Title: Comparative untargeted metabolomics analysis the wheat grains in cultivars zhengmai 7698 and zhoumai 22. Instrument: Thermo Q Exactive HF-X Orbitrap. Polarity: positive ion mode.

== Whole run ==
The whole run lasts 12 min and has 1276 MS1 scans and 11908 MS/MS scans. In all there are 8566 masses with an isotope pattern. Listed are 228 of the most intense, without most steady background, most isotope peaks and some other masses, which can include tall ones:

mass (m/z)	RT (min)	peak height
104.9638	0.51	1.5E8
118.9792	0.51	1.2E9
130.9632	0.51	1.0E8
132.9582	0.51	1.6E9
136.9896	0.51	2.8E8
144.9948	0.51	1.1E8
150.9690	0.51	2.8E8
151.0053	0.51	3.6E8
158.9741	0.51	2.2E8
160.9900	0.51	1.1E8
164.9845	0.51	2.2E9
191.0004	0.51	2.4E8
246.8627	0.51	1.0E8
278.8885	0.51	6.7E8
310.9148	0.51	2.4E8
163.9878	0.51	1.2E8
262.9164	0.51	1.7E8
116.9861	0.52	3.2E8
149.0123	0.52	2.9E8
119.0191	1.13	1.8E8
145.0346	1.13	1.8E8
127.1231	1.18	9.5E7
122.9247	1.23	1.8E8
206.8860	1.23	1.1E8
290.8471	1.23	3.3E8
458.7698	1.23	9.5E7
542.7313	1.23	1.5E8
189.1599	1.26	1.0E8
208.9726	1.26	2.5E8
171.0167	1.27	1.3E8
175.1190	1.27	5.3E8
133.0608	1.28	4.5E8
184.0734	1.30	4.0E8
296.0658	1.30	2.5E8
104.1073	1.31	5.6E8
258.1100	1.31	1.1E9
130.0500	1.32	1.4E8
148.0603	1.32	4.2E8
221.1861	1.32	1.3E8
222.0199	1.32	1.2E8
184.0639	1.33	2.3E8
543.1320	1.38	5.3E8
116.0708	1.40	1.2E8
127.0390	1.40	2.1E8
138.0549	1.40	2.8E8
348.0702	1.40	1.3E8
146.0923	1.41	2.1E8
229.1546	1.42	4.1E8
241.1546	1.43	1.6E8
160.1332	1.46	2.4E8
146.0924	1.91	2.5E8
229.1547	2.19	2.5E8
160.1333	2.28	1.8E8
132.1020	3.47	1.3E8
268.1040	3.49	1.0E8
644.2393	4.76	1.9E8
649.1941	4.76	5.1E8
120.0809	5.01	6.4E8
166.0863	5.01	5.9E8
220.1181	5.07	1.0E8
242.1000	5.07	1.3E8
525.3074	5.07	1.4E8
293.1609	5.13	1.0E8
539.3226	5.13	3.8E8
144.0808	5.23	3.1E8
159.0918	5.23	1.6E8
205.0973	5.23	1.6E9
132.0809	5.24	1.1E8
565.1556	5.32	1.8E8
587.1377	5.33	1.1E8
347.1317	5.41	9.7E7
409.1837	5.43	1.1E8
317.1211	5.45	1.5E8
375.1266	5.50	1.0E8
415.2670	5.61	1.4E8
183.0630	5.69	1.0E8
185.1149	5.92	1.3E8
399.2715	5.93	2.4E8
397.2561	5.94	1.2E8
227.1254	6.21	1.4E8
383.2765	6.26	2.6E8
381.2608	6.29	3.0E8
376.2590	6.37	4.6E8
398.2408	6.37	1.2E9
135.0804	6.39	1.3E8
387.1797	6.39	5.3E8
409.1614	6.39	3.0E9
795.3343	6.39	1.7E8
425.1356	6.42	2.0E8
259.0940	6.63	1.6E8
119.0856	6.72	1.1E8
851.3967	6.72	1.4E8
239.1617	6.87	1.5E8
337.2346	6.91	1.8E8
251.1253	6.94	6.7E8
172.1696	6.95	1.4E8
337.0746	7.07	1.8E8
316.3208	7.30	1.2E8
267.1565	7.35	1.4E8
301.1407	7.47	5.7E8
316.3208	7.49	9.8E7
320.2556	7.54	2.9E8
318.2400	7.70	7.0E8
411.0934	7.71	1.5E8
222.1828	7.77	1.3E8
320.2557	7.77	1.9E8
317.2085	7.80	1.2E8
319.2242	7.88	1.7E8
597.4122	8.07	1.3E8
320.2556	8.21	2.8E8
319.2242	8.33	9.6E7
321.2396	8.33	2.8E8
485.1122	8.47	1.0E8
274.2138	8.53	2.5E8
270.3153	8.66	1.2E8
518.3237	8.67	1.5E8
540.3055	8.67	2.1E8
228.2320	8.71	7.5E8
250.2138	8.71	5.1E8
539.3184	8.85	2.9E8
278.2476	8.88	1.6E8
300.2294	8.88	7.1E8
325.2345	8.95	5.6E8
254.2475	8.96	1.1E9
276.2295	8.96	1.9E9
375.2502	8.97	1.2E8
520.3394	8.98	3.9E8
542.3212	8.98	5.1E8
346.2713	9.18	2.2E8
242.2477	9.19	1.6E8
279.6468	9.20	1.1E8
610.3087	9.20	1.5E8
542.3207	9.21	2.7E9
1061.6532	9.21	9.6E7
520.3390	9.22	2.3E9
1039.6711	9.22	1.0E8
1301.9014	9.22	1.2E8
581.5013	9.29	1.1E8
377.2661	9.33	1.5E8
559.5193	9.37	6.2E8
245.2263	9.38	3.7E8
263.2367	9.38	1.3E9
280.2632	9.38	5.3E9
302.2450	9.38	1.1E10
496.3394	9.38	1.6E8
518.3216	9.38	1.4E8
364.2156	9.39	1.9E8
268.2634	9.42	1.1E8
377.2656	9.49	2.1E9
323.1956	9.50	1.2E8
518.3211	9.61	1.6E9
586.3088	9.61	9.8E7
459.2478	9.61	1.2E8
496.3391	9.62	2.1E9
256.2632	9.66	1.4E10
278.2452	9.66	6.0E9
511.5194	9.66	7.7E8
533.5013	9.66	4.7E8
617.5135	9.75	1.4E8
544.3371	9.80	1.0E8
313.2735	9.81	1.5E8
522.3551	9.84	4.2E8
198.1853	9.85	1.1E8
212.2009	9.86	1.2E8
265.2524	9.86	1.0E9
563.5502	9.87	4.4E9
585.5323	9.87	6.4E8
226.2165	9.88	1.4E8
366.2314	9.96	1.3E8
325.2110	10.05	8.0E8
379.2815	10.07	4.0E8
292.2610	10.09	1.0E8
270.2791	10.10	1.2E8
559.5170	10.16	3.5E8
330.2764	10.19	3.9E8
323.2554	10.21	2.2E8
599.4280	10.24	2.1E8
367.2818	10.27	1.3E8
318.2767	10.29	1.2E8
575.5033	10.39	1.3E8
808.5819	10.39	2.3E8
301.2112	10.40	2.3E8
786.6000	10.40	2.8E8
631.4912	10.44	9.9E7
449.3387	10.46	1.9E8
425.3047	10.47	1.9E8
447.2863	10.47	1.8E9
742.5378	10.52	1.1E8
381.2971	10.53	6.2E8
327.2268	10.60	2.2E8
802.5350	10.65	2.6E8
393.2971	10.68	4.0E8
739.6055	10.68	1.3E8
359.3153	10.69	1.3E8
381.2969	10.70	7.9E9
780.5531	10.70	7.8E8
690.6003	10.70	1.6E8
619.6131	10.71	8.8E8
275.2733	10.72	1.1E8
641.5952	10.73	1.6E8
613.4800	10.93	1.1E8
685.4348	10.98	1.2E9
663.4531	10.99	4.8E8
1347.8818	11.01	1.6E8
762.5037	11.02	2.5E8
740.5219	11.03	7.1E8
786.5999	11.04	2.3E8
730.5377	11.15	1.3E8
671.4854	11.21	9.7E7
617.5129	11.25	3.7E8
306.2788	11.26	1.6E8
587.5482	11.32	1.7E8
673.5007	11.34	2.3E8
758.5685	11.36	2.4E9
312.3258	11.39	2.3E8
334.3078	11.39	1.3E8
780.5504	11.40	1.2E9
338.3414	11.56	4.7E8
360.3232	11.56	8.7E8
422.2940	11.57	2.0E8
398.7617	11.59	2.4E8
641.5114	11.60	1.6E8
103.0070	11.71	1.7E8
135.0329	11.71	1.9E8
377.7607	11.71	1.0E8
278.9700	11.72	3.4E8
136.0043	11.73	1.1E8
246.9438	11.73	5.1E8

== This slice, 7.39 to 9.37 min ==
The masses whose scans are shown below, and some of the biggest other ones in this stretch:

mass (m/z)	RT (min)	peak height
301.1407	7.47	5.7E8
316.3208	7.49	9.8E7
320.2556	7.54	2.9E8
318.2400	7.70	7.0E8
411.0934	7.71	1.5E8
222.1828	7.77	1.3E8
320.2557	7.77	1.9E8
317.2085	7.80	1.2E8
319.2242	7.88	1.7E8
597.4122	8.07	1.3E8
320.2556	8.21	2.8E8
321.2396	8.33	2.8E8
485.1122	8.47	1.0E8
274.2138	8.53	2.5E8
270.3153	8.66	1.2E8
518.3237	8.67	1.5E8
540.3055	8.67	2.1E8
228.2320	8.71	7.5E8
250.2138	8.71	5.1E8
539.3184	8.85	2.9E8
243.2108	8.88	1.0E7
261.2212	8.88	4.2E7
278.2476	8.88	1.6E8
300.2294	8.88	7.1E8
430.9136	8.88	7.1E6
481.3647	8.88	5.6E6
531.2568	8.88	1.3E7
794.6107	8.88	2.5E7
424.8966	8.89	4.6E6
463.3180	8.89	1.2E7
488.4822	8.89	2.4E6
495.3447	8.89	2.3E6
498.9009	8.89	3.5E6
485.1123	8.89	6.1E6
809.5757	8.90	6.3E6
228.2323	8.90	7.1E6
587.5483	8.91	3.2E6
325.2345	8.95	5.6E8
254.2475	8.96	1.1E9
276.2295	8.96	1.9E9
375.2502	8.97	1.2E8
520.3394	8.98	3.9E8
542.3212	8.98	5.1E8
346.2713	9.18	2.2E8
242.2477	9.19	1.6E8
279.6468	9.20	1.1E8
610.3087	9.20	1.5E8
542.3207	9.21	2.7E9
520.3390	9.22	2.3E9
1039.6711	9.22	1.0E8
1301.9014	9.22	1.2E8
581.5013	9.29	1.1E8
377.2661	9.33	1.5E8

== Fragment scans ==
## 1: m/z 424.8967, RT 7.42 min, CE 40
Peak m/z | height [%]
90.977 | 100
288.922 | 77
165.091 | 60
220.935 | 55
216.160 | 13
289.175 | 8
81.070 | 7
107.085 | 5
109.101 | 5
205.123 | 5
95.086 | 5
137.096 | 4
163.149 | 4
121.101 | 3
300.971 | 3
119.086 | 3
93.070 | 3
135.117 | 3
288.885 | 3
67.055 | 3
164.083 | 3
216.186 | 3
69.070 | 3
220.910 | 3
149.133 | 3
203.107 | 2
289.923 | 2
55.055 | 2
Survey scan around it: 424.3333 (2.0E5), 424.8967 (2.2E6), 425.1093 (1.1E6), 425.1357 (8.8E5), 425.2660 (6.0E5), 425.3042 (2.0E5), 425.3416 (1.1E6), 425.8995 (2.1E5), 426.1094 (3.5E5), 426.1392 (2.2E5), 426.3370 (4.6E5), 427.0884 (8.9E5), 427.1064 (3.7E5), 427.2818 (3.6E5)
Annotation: By mass alone: 109.101 C8H13+, 107.085 C8H11+, 81.070 C6H9+. The spectrum may be mixed.

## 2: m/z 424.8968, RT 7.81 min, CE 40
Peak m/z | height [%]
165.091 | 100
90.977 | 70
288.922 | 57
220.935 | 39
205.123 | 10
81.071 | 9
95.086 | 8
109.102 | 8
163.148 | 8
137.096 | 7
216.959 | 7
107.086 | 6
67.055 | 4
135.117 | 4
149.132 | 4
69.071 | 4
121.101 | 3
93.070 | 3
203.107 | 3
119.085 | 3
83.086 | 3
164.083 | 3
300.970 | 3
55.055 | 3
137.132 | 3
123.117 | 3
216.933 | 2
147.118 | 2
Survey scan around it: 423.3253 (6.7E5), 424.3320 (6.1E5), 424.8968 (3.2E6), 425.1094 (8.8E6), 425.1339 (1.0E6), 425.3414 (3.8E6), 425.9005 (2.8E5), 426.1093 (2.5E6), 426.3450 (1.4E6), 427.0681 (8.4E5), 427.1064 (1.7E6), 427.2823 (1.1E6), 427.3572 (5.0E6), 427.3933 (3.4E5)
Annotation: By mass alone: 163.148 C12H19+, 137.096 C9H13O+, 109.102 C8H13+, 107.086 C8H11+, 95.086 C7H11+, 81.071 C6H9+. The spectrum may be mixed.

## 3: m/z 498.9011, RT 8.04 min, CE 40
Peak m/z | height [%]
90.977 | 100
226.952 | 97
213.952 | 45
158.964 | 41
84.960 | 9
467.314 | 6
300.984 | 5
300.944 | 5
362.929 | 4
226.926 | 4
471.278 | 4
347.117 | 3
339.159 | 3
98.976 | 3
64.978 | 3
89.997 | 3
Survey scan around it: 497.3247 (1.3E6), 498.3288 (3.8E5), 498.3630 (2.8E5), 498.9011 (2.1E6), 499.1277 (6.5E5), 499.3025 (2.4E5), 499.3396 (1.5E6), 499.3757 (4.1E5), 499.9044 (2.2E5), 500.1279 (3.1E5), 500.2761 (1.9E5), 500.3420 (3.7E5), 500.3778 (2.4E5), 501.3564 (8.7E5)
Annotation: Reads as salt cluster ion. (p = 0.96) The spectrum may be mixed.

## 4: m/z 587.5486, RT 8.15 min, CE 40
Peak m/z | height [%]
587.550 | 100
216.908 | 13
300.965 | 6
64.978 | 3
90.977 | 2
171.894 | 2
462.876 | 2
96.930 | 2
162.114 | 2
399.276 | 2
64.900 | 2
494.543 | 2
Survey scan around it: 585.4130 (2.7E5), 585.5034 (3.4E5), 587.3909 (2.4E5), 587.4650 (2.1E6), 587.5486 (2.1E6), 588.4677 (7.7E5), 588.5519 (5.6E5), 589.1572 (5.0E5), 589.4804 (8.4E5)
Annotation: Reads as inorganic or metal-containing ion. (p = 0.65) The spectrum may be mixed.

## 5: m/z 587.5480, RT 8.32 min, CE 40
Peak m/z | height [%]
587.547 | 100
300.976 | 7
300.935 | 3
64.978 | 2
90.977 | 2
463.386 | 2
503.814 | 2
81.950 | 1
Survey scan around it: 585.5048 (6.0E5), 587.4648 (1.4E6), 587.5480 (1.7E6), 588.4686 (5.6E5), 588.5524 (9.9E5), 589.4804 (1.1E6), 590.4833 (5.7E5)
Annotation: Reads as inorganic or metal-containing ion. (p = 0.65)

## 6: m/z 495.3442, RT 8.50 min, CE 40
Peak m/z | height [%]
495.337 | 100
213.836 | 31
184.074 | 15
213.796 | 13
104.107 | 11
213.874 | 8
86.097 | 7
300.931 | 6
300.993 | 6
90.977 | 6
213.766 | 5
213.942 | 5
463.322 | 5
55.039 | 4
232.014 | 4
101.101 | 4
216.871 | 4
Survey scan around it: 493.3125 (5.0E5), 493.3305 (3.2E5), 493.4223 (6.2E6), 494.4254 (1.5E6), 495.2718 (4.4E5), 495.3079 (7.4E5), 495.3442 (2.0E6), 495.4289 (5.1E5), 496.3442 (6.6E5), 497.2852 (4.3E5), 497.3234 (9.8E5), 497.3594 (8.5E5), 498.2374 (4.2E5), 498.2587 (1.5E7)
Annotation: By mass alone: 104.107 C5H14NO+, 86.097 C5H12N+.

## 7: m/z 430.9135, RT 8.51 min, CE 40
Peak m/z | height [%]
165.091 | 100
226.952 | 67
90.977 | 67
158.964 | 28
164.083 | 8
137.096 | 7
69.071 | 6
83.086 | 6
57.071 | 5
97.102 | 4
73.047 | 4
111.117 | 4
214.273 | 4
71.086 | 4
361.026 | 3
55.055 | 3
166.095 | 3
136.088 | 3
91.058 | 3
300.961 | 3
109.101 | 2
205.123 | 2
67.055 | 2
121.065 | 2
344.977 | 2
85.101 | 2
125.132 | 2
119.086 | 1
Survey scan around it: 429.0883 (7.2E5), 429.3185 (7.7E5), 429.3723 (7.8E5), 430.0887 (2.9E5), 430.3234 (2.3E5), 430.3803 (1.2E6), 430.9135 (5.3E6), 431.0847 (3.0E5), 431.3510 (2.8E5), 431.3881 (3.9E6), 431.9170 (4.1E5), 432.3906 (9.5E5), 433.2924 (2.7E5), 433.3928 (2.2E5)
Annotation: Reads as salt cluster ion. (p = 0.85) The spectrum may be mixed.

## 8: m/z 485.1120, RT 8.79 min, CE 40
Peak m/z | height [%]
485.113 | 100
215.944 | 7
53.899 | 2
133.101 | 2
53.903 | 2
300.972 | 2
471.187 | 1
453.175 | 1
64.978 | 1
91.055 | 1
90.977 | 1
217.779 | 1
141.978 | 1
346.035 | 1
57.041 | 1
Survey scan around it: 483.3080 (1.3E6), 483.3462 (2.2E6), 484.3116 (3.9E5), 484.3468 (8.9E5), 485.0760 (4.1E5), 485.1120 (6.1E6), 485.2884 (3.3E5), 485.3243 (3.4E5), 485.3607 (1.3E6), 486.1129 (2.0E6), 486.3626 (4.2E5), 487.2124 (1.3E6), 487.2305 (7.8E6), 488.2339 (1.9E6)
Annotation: By mass alone: 133.101 C10H13+, 91.055 C7H7+.

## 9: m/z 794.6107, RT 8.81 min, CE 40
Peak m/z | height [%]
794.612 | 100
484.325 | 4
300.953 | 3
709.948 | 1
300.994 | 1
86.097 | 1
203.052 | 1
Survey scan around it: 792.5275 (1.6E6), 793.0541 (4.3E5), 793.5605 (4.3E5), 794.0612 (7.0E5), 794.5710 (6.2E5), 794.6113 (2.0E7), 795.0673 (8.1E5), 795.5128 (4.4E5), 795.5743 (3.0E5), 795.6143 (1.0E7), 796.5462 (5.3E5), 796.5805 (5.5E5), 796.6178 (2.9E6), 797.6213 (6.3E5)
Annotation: Composition C44H85NNaO9+; not identified further. Another ion of the same compound would help confirm this. (p = 0.93).
Assigned peaks:
86.097: C5H12N+
203.052: C6H12NaO6+
484.325: C24H47NNaO7+
794.612: precursor

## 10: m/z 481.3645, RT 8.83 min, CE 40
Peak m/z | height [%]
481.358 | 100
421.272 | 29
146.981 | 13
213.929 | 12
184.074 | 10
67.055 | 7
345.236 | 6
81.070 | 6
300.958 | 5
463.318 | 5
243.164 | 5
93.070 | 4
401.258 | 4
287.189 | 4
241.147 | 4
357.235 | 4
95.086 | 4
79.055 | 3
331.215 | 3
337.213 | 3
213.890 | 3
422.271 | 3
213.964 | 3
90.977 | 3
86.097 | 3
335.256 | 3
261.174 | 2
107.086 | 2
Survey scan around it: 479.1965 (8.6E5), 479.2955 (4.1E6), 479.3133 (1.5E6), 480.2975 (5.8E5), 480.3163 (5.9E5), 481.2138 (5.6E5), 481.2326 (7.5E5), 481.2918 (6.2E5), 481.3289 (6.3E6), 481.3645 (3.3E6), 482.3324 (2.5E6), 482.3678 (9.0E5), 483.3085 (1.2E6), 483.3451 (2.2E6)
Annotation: By mass alone: 107.086 C8H11+, 95.086 C7H11+, 93.070 C7H9+, 86.097 C5H12N+, 81.070 C6H9+, 79.055 C6H7+, 67.055 C5H7+. The spectrum may be mixed.

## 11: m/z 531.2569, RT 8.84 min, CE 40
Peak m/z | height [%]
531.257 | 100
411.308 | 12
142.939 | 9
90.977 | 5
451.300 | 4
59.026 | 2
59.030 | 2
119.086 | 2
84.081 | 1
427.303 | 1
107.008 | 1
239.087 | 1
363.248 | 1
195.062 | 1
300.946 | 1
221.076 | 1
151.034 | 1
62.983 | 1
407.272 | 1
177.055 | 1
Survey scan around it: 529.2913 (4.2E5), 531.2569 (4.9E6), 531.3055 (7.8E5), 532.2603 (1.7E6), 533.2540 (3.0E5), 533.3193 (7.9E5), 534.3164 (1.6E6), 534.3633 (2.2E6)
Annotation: Neutral losses: SO3 to 451.300. By mass alone: 119.086 C9H11+, 84.081 C5H10N+.

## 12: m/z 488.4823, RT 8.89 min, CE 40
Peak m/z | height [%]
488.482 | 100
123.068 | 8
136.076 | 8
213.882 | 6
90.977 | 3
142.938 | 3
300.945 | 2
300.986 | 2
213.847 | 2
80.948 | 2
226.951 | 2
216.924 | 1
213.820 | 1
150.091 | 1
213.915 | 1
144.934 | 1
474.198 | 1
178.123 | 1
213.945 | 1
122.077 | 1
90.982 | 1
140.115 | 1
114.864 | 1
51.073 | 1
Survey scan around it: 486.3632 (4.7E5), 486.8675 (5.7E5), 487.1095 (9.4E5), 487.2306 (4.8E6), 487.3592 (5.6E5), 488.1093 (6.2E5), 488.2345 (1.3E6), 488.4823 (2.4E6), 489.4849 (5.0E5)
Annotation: Best ion formula, uncertain: C33H62NO+.

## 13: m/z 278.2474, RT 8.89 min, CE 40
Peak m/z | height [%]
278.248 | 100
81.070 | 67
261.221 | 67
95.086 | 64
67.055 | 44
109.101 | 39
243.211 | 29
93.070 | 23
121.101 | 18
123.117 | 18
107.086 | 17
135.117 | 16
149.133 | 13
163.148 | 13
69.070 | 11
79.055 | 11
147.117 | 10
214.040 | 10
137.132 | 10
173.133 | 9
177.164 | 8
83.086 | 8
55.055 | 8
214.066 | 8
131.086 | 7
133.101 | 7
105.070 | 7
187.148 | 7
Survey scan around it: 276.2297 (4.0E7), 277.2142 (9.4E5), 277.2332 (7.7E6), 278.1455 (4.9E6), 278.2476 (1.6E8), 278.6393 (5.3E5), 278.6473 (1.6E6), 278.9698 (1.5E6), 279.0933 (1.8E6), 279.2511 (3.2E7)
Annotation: Composition C18H32NO+; not identified further. (p = 0.98). Class: Fatty Acyls.
Assigned peaks:
55.055: C4H7+
67.055: C5H7+
69.070: C5H9+
79.055: C6H7+
81.070: C6H9+
83.086: C6H11+
93.070: C7H9+
95.086: C7H11+
105.070: C8H9+
107.086: C8H11+
109.101: C8H13+
121.101: C9H13+
123.117: C9H15+
131.086: C10H11+
133.101: C10H13+
135.117: C10H15+
137.132: C10H17+
147.117: C11H15+
149.133: C11H17+
163.148: C12H19+
177.164: C13H21+
243.211: C18H27+ (H2O + NH3 lost)
261.221: C18H29O+ (NH3 lost)
278.248: precursor

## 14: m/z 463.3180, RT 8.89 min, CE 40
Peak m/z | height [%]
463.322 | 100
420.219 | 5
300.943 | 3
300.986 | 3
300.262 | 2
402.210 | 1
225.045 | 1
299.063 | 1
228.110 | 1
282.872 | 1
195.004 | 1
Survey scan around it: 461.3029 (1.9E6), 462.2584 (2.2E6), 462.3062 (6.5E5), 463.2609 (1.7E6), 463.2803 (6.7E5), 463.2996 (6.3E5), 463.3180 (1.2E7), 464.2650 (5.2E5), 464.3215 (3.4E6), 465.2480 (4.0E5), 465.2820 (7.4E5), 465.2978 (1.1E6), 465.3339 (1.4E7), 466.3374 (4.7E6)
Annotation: Composition C29H44NaO3+; not identified further. Another ion of the same compound would help confirm this.

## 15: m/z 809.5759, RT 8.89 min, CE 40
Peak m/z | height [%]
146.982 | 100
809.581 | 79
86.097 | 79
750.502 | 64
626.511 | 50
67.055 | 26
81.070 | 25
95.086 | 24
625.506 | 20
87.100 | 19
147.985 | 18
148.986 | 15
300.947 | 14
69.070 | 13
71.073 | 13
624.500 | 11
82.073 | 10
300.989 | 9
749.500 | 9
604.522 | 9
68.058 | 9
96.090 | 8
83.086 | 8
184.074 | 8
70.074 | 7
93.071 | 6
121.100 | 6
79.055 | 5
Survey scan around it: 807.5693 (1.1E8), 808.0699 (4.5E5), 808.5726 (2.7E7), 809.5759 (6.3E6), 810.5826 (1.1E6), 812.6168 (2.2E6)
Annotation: Neutral losses: C3H9N to 750.502. By mass alone: 95.086 C7H11+, 93.071 C7H9+, 86.097 C5H12N+, 83.086 C6H11+, 81.070 C6H9+, 79.055 C6H7+, 69.070 C5H9+, 67.055 C5H7+.

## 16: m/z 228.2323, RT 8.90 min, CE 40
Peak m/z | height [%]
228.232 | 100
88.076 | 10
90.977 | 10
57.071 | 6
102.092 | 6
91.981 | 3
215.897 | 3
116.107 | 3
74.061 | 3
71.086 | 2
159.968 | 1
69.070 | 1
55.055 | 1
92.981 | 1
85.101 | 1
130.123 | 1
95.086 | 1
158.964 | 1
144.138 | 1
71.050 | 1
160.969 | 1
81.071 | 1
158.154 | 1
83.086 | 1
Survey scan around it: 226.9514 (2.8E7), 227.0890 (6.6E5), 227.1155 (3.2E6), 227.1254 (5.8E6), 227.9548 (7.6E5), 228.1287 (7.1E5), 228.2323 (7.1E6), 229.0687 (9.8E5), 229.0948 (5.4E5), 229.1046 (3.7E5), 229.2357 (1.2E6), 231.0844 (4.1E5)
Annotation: [M+H]+ of C14H29NO; probably Tetradecanamide, CCCCCCCCCCCCCC(N)=O or a near isomer. (p = 0.88).
Assigned peaks:
55.055: C4H7+
57.071: C4H9+
69.070: C5H9+
71.050: C4H7O+
71.086: C5H11+
74.061: C3H8NO+
81.071: C6H9+
83.086: C6H11+
85.101: C6H13+
88.076: C4H10NO+
95.086: C7H11+
102.092: C5H12NO+
116.107: C6H14NO+
130.123: C7H16NO+ (C7H14 lost)
144.138: C8H18NO+ (C6H12 lost)
158.154: C9H20NO+ (C5H10 lost)
228.232: precursor

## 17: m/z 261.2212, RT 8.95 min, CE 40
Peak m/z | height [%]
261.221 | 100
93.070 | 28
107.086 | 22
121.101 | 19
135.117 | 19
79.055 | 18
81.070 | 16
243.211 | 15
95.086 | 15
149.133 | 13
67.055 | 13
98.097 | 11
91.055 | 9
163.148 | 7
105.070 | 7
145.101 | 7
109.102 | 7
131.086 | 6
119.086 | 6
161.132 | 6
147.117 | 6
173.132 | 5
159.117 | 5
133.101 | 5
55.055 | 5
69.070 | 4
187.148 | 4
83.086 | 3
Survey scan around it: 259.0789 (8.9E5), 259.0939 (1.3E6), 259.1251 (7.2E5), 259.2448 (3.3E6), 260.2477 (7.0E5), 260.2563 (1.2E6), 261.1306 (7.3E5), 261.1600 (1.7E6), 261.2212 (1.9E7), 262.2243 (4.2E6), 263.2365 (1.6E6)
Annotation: Appears at about the same time as scan 13, which has this ion among its fragments, so it may be a piece broken off in the ion source. Without that clue: Composition C18H29O+; not identified further. (p = 1.00).
Assigned peaks:
55.055: C4H7+
67.055: C5H7+
69.070: C5H9+
79.055: C6H7+
81.070: C6H9+
83.086: C6H11+
91.055: C7H7+
93.070: C7H9+
95.086: C7H11+
105.070: C8H9+
107.086: C8H11+
109.102: C8H13+
119.086: C9H11+
121.101: C9H13+
131.086: C10H11+
133.101: C10H13+
135.117: C10H15+
145.101: C11H13+
147.117: C11H15+
149.133: C11H17+
159.117: C12H15+
161.132: C12H17+
163.148: C12H19+ (C6H10O lost)
173.132: C13H17+ (C5H12O lost)
187.148: C14H19+ (C4H10O lost)
243.211: C18H27+ (H2O lost)
261.221: precursor

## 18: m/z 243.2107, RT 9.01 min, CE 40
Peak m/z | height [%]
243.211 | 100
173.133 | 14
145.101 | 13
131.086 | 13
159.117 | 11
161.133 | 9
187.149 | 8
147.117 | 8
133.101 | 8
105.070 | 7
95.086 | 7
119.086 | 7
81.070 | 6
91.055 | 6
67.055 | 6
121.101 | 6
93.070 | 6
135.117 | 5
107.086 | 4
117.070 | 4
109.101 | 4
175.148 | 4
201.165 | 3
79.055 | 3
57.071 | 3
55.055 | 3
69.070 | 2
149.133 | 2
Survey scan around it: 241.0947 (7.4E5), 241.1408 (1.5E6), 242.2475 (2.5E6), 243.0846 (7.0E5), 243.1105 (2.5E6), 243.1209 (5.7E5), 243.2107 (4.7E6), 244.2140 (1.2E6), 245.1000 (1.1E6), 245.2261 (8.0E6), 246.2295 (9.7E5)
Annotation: Comes out with scan 13, whose fragments include this mass, so it may be a piece formed before the scan. From this scan alone: Composition C18H27+; not identified further. (p = 1.00).
Assigned peaks:
55.055: C4H7+
57.071: C4H9+
67.055: C5H7+
69.070: C5H9+
79.055: C6H7+
81.070: C6H9+
91.055: C7H7+
93.070: C7H9+
95.086: C7H11+
105.070: C8H9+
107.086: C8H11+
109.101: C8H13+
117.070: C9H9+
119.086: C9H11+
121.101: C9H13+
131.086: C10H11+
133.101: C10H13+
135.117: C10H15+
145.101: C11H13+ (C7H14 lost)
147.117: C11H15+ (C7H12 lost)
149.133: C11H17+ (C7H10 lost)
159.117: C12H15+ (C6H12 lost)
161.133: C12H17+ (C6H10 lost)
173.133: C13H17+ (C5H10 lost)
175.148: C13H19+ (C5H8 lost)
187.149: C14H19+ (C4H8 lost)
201.165: C15H21+ (C3H6 lost)
243.211: precursor

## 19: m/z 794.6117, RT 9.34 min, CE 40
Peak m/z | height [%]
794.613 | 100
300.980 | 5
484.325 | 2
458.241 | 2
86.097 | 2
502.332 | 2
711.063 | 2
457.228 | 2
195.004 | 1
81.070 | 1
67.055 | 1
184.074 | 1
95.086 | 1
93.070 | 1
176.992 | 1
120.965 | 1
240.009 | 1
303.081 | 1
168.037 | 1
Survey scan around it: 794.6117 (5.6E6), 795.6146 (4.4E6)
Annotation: By mass alone: 95.086 C7H11+, 93.070 C7H9+, 86.097 C5H12N+, 81.070 C6H9+, 67.055 C5H7+.

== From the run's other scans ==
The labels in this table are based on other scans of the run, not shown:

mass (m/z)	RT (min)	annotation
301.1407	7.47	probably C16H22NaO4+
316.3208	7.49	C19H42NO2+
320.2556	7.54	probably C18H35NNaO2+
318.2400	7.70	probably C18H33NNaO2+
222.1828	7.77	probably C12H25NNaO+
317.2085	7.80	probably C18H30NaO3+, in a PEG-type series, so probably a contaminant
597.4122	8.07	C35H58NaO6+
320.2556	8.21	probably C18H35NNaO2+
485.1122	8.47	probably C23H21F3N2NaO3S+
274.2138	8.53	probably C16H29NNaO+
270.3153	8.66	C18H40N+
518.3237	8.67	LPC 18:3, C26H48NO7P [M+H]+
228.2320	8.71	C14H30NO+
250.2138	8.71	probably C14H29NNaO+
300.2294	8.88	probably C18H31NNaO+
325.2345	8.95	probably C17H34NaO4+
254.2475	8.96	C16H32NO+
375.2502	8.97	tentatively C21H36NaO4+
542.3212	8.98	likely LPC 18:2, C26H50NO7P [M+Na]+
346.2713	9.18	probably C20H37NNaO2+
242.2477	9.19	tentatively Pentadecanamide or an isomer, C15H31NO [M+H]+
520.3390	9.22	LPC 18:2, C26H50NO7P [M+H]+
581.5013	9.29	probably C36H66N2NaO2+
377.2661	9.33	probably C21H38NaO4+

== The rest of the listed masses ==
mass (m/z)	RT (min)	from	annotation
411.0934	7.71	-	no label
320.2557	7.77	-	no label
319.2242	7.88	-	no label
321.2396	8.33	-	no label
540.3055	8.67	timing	probably [M+Na]+ of the molecule that gives 518.3237 (LPC 18:3)
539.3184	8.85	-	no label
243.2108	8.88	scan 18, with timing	C18H27+, probably an in-source fragment of the molecule that gives 278.2476 (C18H32NO+)
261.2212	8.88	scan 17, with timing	C18H29O+, probably an in-source fragment of the molecule that gives 278.2476 (C18H32NO+)
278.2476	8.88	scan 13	C18H32NO+
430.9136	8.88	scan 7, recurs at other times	probably a salt cluster ion (perhaps background, or a peak's tail)
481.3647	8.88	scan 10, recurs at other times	no label (perhaps background, or a peak's tail)
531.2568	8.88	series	likely a PEG-type polymer or detergent, one of a series with steps of C2H4O
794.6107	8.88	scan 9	probably C44H85NNaO9+
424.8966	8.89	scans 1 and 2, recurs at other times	no label (perhaps background, or a peak's tail)
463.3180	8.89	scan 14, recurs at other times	probably C29H44NaO3+ (perhaps background, or a peak's tail)
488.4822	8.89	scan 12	tentatively C33H62NO+
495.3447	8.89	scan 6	no label
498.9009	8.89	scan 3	probably a salt cluster ion
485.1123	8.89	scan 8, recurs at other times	no label (perhaps background, or a peak's tail)
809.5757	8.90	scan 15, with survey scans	probably an isotope peak of 806.5644
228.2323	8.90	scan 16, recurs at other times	likely Tetradecanamide or an isomer, C14H29NO [M+H]+, usually a lab contaminant (perhaps background, or a peak's tail)
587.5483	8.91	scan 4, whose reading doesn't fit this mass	no label
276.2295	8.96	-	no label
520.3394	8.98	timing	probably [M+H]+ of the molecule that gives 542.3212 (likely LPC 18:2)
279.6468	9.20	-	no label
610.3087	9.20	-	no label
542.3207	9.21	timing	probably [M+Na]+ of the molecule that gives 520.3390 (LPC 18:2)
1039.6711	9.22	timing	probably [2M+H]+ of the molecule that gives 520.3390 (LPC 18:2)
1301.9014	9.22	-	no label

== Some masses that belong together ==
- At 8.67 min, 2 masses probably come from one molecule, LPC 18:3 (C26H48NO7P): 518.3237 [M+H]+ and 540.3055 [M+Na]+.
- At 8.98 min, 2 masses probably come from one molecule, likely LPC 18:2 (C26H50NO7P): 542.3212 [M+Na]+ and 520.3394 [M+H]+.
- At 9.22 min, 3 masses probably come from one molecule, LPC 18:2 (C26H50NO7P): 520.3390 [M+H]+, 542.3207 [M+Na]+ and 1039.6711 [2M+H]+.